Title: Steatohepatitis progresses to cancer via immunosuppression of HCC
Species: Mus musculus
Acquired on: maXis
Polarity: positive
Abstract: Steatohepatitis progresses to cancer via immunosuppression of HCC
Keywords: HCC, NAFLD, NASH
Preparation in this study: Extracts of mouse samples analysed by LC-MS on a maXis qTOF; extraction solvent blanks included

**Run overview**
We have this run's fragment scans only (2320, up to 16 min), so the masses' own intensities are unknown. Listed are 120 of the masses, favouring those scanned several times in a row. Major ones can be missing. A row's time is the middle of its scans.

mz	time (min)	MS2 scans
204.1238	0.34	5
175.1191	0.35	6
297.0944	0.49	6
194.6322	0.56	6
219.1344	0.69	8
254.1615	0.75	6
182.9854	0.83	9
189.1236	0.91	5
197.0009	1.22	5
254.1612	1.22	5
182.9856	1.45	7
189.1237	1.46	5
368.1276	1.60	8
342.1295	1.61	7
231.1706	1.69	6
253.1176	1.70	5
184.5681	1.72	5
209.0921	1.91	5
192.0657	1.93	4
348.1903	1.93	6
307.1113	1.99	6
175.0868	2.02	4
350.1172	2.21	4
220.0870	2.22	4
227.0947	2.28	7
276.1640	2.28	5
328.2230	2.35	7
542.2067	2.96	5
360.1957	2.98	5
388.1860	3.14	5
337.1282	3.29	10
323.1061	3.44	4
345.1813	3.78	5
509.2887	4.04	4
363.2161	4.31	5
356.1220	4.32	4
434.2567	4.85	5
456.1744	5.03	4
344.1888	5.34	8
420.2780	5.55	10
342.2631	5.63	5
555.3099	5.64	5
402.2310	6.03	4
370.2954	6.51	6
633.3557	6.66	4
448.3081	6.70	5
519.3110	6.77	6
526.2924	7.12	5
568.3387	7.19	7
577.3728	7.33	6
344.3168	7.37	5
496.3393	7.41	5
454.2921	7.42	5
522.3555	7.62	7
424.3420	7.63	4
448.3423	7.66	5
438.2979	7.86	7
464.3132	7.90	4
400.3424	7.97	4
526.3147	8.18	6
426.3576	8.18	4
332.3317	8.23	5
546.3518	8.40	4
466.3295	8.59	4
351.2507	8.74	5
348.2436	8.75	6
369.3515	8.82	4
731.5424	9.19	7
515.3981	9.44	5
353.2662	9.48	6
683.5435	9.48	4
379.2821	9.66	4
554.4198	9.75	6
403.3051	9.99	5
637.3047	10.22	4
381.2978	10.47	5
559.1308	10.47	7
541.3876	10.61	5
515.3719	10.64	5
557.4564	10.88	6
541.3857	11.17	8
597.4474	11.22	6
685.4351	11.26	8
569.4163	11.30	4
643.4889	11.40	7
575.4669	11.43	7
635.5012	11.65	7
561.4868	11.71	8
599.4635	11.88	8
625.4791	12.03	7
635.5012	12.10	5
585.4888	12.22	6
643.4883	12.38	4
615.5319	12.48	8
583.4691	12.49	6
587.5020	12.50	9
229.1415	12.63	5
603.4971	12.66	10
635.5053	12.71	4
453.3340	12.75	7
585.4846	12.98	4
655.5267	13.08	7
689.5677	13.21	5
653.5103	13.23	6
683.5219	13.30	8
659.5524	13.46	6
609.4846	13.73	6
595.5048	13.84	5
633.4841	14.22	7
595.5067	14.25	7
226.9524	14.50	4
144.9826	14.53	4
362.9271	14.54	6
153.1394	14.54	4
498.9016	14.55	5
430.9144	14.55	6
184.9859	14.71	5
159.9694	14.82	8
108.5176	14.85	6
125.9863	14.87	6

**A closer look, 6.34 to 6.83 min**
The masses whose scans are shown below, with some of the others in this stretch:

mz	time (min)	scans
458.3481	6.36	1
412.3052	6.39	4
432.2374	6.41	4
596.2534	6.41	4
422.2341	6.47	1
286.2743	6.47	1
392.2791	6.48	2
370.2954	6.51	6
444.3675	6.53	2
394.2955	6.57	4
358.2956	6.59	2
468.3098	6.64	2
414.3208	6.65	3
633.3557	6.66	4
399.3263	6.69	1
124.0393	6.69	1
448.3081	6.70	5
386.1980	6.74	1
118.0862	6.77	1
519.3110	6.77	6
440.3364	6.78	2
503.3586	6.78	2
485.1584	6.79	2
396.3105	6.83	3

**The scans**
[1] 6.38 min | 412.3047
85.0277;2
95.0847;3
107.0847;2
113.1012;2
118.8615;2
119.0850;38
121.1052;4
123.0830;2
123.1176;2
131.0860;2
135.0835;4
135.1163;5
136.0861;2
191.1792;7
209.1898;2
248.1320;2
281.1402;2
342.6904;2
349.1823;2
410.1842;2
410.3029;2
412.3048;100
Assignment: Composition C23H42NO5+; not identified further. (p = 0.90).
Peak assignments:
- 412.3048: precursor
- 209.1898: C14H25O+
- 191.1792: C14H23+
- 135.1163: C10H15+
- 131.0860: C10H11+
- 123.1176: C9H15+
- 119.0850: C9H11+
- 107.0847: C8H11+
- 95.0847: C7H11+
- 85.0277: C4H5O2+

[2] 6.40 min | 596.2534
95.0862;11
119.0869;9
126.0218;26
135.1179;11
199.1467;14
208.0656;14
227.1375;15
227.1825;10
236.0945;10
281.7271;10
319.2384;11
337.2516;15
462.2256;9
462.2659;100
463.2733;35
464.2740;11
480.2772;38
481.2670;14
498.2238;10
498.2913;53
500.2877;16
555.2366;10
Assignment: C26H46NO10S2+; most likely C26H45NO10S2 as [M+H]+. No structure assigned. (p = 0.86). Class: Steroids and steroid derivatives.
Possible structures for C26H45NO10S2 [M+H]+ (probability):
- 3-Sulfocholyltaurine, CC(CCC(=O)NCCS(=O)(=O)O)C1CCC2C3C(O)CC4CC(OS(=O)(=O)O)CCC4(C)C3CC(O)C12C (42%)
- CC(CCC(=O)NCCS(=O)(=O)O)C1CCC2C3C(OS(=O)(=O)O)CC4CC(O)CCC4(C)C3CC(O)C12C (12%)
- other (46%)
Peak assignments:
- 498.2913: C26H44NO6S+
- 498.2238: C21H40NO8S2+
- 481.2670: C23H45O6S2+
- 463.2733: C23H43O7S+
- 337.2516: C24H33O+
- 319.2384: C24H31+
- 236.0945: C9H18NO4S+
- 227.1825: C14H27S+
- 208.0656: C7H14NO4S+
- 199.1467: C15H19+
- 135.1179: C10H15+
- 126.0218: C2H8NO3S+
- 119.0869: C9H11+
- 95.0862: C7H11+

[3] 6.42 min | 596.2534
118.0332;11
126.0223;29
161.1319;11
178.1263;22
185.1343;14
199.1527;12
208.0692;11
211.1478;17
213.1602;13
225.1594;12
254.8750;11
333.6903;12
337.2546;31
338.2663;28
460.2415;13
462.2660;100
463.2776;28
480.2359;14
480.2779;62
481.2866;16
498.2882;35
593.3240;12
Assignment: Best ion formula, uncertain: C26H46NO10S2+. (p = 0.65). Class: Steroids and steroid derivatives.
Possible structures for C26H45NO10S2 [M+H]+ (probability):
- 3-Sulfocholyltaurine, CC(CCC(=O)NCCS(=O)(=O)O)C1CCC2C3C(O)CC4CC(OS(=O)(=O)O)CCC4(C)C3CC(O)C12C (20%)
- CC(CCC(=O)NCCS(=O)(=O)O)C1CCC2C3C(OS(=O)(=O)O)CC4CC(O)CCC4(C)C3CC(O)C12C (8%)
- CC(CCC(=O)NCCS(=O)(=O)O)C1CCC2C3C(OS(=O)(=O)O)C(O)C4CC(O)CCC4(C)C3CCC12C (5%)
- other (67%)
Peak assignments:
- 498.2882: C26H44NO6S+
- 460.2415: C19H42NO7S2+
- 338.2663: C20H36NO3+
- 211.1478: C16H19+
- 199.1527: C12H23S+
- 178.1263: C8H20NOS+
- 161.1319: C12H17+
- 126.0223: C2H8NO3S+
- 118.0332: C4H8NOS+

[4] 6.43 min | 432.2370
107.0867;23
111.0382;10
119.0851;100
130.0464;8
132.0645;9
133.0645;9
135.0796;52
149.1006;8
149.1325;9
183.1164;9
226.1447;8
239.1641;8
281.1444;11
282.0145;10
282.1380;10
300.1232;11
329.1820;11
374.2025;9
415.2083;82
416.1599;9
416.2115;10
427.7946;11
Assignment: Best ion formula, uncertain: C24H34NO6+. (p = 0.90).
Peak assignments:
- 415.2083: C24H31O6+
- 300.1232: C17H18NO4+
- 239.1641: C14H23O3+
- 226.1447: C12H20NO3+
- 183.1164: C14H15+
- 149.1325: C11H17+
- 135.0796: C9H11O+
- 133.0645: C9H9O+
- 132.0645: C5H10NO3+
- 119.0851: C9H11+
- 107.0867: C8H11+

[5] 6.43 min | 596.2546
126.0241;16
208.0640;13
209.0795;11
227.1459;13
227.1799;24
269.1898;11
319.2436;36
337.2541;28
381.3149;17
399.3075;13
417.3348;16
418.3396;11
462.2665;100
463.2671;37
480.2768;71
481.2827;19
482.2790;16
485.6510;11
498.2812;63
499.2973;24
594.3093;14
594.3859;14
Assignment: Best ion formula, uncertain: C26H46NO10S2+. (p = 0.76). Class: Steroids and steroid derivatives.
Possible structures for C26H45NO10S2 [M+H]+ (probability):
- 3-Sulfocholyltaurine, CC(CCC(=O)NCCS(=O)(=O)O)C1CCC2C3C(O)CC4CC(OS(=O)(=O)O)CCC4(C)C3CC(O)C12C (6%)
- CC(CCC(=O)NCCS(=O)(=O)O)C1CCC2C3C(OS(=O)(=O)O)CC4CC(O)CCC4(C)C3CC(O)C12C (4%)
- other (90%)
Peak assignments:
- 399.3075: C23H43O5+
- 381.3149: C24H45OS+
- 269.1898: C19H25O+
- 227.1799: C17H23+
- 227.1459: C13H23OS+
- 209.0795: C11H13O4+
- 208.0640: C7H14NO4S+

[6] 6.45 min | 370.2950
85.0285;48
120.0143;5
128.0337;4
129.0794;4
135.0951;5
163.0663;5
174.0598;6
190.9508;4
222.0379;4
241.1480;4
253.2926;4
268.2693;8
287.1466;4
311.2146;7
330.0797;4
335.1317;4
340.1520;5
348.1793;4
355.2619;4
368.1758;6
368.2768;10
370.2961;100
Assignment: Best ion formula, uncertain: C21H40NO4+.

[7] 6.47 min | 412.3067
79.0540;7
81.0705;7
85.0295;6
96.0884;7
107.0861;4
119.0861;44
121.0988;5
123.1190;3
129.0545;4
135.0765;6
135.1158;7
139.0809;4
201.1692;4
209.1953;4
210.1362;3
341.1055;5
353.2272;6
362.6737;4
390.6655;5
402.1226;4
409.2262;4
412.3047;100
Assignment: Best ion formula, uncertain: C23H42NO5+. (p = 0.69).
Possible structures for C23H38O5 [M+NH4]+ (probability):
- Gemeprost, CCCCC(C)(C)C(O)C=CC1C(O)CC(=O)C1CCCCC=CC(=O)OC (10%)
- other (90%)
Peak assignments:
- 412.3047: precursor
- 135.1158: C10H15+
- 129.0545: C6H9O3+
- 119.0861: C9H11+
- 107.0861: C8H11+
- 85.0295: C4H5O2+
- 81.0705: C6H9+
- 79.0540: C6H7+

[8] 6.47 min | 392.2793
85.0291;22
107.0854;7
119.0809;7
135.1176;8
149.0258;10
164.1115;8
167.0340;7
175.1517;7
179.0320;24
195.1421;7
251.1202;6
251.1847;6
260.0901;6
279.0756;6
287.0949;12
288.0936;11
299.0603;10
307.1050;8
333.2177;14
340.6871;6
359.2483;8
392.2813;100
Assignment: Best ion formula, uncertain: C23H38NO4+. A better scan would help confirm this.

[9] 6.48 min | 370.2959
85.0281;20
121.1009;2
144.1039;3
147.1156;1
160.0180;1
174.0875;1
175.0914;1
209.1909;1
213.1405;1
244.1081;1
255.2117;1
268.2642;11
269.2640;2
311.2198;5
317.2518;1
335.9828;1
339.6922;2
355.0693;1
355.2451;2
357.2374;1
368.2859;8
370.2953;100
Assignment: Best ion formula, uncertain: C21H40NO4+. (p = 0.86).
Peak assignments:
- 370.2953: precursor
- 311.2198: C18H31O4+
- 268.2642: C17H34NO+
- 255.2117: C19H27+
- 209.1909: C14H25O+
- 147.1156: C11H15+
- 121.1009: C9H13+
- 85.0281: C4H5O2+

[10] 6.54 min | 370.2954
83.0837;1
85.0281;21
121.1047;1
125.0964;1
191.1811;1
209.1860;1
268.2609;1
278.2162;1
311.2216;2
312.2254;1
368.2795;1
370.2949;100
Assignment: Composition C21H40NO4+; not identified further. A better scan would help confirm this. (p = 0.98).
Peak assignments:
- 370.2949: precursor
- 311.2216: C18H31O4+
- 268.2609: C17H34NO+
- 191.1811: C14H23+
- 125.0964: C8H13O+
- 85.0281: C4H5O2+

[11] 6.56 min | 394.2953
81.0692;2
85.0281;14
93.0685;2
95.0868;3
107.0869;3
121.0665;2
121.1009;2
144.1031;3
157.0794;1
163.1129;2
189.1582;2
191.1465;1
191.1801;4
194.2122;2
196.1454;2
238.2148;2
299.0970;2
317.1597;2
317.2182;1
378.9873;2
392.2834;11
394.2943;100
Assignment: Best ion formula, uncertain: C23H40NO4+. (p = 0.62).
Peak assignments:
- 394.2943: precursor
- 238.2148: C15H28NO+
- 191.1801: C14H23+
- 163.1129: C11H15O+
- 144.1031: C7H14NO2+
- 121.1009: C9H13+
- 107.0869: C8H11+
- 95.0868: C7H11+
- 93.0685: C7H9+
- 85.0281: C4H5O2+
- 81.0692: C6H9+

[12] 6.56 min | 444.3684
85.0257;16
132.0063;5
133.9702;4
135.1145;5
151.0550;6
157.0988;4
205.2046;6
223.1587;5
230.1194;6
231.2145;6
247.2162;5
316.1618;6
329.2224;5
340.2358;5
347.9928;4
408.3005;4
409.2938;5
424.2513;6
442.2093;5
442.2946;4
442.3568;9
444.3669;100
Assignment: Composition C25H50NO5+; not identified further. A better scan would help confirm this.

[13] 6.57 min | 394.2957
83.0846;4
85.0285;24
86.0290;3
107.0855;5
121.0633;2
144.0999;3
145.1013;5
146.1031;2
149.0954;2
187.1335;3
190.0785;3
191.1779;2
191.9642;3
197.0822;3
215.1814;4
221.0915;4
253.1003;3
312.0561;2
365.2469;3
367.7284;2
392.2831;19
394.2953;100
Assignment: Best ion formula, uncertain: C23H40NO4+. (p = 0.83). Class: Fatty Acyls.
Peak assignments:
- 394.2953: precursor
- 215.1814: C16H23+
- 197.0822: C10H13O4+
- 191.1779: C14H23+
- 187.1335: C10H19O3+
- 149.0954: C10H13O+
- 145.1013: C11H13+
- 121.0633: C8H9O+
- 107.0855: C8H11+
- 85.0285: C4H5O2+
- 83.0846: C6H11+

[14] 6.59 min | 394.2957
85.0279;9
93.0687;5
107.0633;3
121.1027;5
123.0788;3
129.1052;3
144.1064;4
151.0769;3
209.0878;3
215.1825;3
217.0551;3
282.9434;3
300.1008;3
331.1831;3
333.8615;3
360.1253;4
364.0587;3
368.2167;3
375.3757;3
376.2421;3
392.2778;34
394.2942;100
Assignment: Best ion formula, uncertain: C23H40NO4+.

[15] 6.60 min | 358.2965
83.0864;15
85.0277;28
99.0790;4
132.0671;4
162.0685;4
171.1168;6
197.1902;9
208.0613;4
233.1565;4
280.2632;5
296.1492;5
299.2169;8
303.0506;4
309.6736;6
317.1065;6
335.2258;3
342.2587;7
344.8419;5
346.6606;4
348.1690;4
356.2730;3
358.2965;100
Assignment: Best ion formula, uncertain: C20H40NO4+. A better scan would help confirm this.

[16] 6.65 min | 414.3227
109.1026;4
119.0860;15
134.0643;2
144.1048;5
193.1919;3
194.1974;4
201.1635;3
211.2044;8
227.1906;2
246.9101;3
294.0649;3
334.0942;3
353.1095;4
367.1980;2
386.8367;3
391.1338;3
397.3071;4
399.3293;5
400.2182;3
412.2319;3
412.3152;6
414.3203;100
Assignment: Best ion formula, uncertain: C23H44NO5+. A better scan would help confirm this.

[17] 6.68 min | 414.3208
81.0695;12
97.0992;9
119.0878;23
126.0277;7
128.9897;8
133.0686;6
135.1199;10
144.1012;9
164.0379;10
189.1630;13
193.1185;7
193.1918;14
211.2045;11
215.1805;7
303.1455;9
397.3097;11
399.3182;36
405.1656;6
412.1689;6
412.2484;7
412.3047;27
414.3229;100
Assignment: Composition C23H44NO5+; not identified further. A better scan would help confirm this.

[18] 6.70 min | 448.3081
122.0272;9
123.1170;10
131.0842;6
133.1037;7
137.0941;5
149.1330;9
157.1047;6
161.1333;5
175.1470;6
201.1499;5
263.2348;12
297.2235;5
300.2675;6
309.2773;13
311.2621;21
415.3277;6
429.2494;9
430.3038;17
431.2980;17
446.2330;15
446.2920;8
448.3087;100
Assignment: C23H46NO5S+; most likely C23H45NO5S as [M+H]+. No structure assigned. A better scan would help confirm this. (p = 0.70).
Peak assignments:
- 448.3087: precursor
- 309.2773: C20H37O2+
- 300.2675: C21H34N+
- 263.2348: C18H31O+
- 201.1499: C11H21O3+
- 175.1470: C13H19+
- 161.1333: C12H17+
- 157.1047: C9H17S+
- 149.1330: C11H17+
- 133.1037: C7H17S+
- 131.0842: C10H11+
- 123.1170: C9H15+
- 122.0272: C3H8NO2S+

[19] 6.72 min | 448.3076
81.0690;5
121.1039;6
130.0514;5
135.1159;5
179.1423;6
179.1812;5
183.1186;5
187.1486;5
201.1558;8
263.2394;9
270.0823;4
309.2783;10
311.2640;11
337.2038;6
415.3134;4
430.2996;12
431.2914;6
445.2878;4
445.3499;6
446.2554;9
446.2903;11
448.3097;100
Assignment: Best ion formula, uncertain: C23H46NO5S+. A better scan would help confirm this. (p = 0.72).
Peak assignments:
- 448.3097: precursor
- 430.2996: C23H44NO4S+
- 337.2038: C16H33O5S+
- 309.2783: C20H37O2+
- 263.2394: C18H31O+
- 187.1486: C14H19+
- 179.1423: C12H19O+
- 135.1159: C10H15+
- 130.0514: C5H8NO3+
- 81.0690: C6H9+

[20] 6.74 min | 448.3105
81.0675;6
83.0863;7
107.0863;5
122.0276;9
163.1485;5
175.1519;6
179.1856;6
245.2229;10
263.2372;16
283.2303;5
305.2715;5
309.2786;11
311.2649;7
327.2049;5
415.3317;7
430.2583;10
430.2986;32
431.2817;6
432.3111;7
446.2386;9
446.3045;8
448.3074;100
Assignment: Best ion formula, uncertain: C23H46NO5S+. A better scan would help confirm this. (p = 0.73).
Peak assignments:
- 448.3074: precursor
- 431.2817: C23H43O5S+
- 430.2986: C23H44NO4S+
- 309.2786: C20H37O2+
- 263.2372: C18H31O+
- 175.1519: C10H23S+
- 163.1485: C12H19+
- 122.0276: C3H8NO2S+
- 107.0863: C8H11+
- 83.0863: C6H11+

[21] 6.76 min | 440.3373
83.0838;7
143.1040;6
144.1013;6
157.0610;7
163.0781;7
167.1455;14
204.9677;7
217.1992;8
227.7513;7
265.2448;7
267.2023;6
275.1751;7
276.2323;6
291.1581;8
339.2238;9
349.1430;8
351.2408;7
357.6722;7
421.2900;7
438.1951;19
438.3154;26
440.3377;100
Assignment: Best ion formula, uncertain: C25H46NO5+. A better scan would help confirm this.

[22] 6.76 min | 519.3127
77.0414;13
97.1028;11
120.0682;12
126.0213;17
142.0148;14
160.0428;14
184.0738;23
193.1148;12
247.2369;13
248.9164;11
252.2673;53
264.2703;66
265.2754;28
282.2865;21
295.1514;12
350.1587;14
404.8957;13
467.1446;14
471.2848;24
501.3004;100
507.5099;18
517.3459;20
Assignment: Losses from the precursor: H2O to 501.3004. Low-mass fragments fit 97.1028 C7H13+. No confident formula. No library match.

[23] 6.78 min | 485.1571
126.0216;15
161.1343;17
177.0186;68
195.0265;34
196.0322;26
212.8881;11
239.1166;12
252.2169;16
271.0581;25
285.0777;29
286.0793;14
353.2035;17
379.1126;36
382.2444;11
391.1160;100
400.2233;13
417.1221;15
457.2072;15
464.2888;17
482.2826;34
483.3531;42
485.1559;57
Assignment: Composition C29H25O7+; not identified further. A better scan would help confirm this.

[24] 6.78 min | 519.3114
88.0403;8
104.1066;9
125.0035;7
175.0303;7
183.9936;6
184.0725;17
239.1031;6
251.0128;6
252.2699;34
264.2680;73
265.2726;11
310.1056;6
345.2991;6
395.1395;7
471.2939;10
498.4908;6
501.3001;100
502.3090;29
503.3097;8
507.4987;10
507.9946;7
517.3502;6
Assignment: Losses from the precursor: H2O to 501.3001. Low-mass fragments fit 104.1066 C5H14NO+, 88.0403 C3H6NO2+. No confident formula. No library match.

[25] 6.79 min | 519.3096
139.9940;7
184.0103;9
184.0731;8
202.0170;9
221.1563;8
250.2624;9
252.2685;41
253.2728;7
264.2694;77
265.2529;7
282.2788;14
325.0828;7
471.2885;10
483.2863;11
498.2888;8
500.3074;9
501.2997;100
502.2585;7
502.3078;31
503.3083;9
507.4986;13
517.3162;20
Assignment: Losses from the precursor: H2O to 501.2997, 2 H2O to 483.2863. Tentative formulas, best first: C28H43N2O7+ 0.21. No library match.

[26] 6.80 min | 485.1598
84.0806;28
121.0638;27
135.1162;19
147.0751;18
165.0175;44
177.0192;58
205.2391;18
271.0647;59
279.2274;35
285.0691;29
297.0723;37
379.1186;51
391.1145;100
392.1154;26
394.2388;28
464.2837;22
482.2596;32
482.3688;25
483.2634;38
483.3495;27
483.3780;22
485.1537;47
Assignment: Low-mass fragments fit 147.0751 C5H11N2O3+, 84.0806 C5H10N+. Possible markers: 84.0806 (lysine or pipecolate immonium). No confident formula. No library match.

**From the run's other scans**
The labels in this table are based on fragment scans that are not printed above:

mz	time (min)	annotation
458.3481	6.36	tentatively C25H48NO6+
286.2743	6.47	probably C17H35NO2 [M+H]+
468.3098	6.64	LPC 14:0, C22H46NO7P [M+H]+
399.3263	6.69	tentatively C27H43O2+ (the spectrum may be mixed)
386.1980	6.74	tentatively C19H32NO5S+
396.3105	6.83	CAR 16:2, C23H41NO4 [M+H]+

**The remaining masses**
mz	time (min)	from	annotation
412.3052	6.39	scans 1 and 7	C23H42NO5+
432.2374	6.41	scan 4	tentatively C24H34NO6+
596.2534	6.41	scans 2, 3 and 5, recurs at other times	probably C26H45NO10S2 [M+H]+ (perhaps background, or a peak's tail)
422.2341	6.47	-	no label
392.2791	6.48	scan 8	tentatively C23H38NO4+
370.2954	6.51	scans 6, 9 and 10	tentatively C21H40NO4+
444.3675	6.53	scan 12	probably C25H50NO5+
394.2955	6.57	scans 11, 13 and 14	tentatively C23H40NO4+
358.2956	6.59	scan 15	tentatively C20H40NO4+
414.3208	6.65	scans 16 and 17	tentatively C23H44NO5+
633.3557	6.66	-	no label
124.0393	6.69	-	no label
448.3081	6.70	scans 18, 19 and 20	probably C23H45NO5S [M+H]+
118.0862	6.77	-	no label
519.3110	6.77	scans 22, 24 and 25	no label
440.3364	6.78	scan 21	tentatively C25H46NO5+
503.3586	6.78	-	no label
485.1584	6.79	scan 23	probably C29H25O7+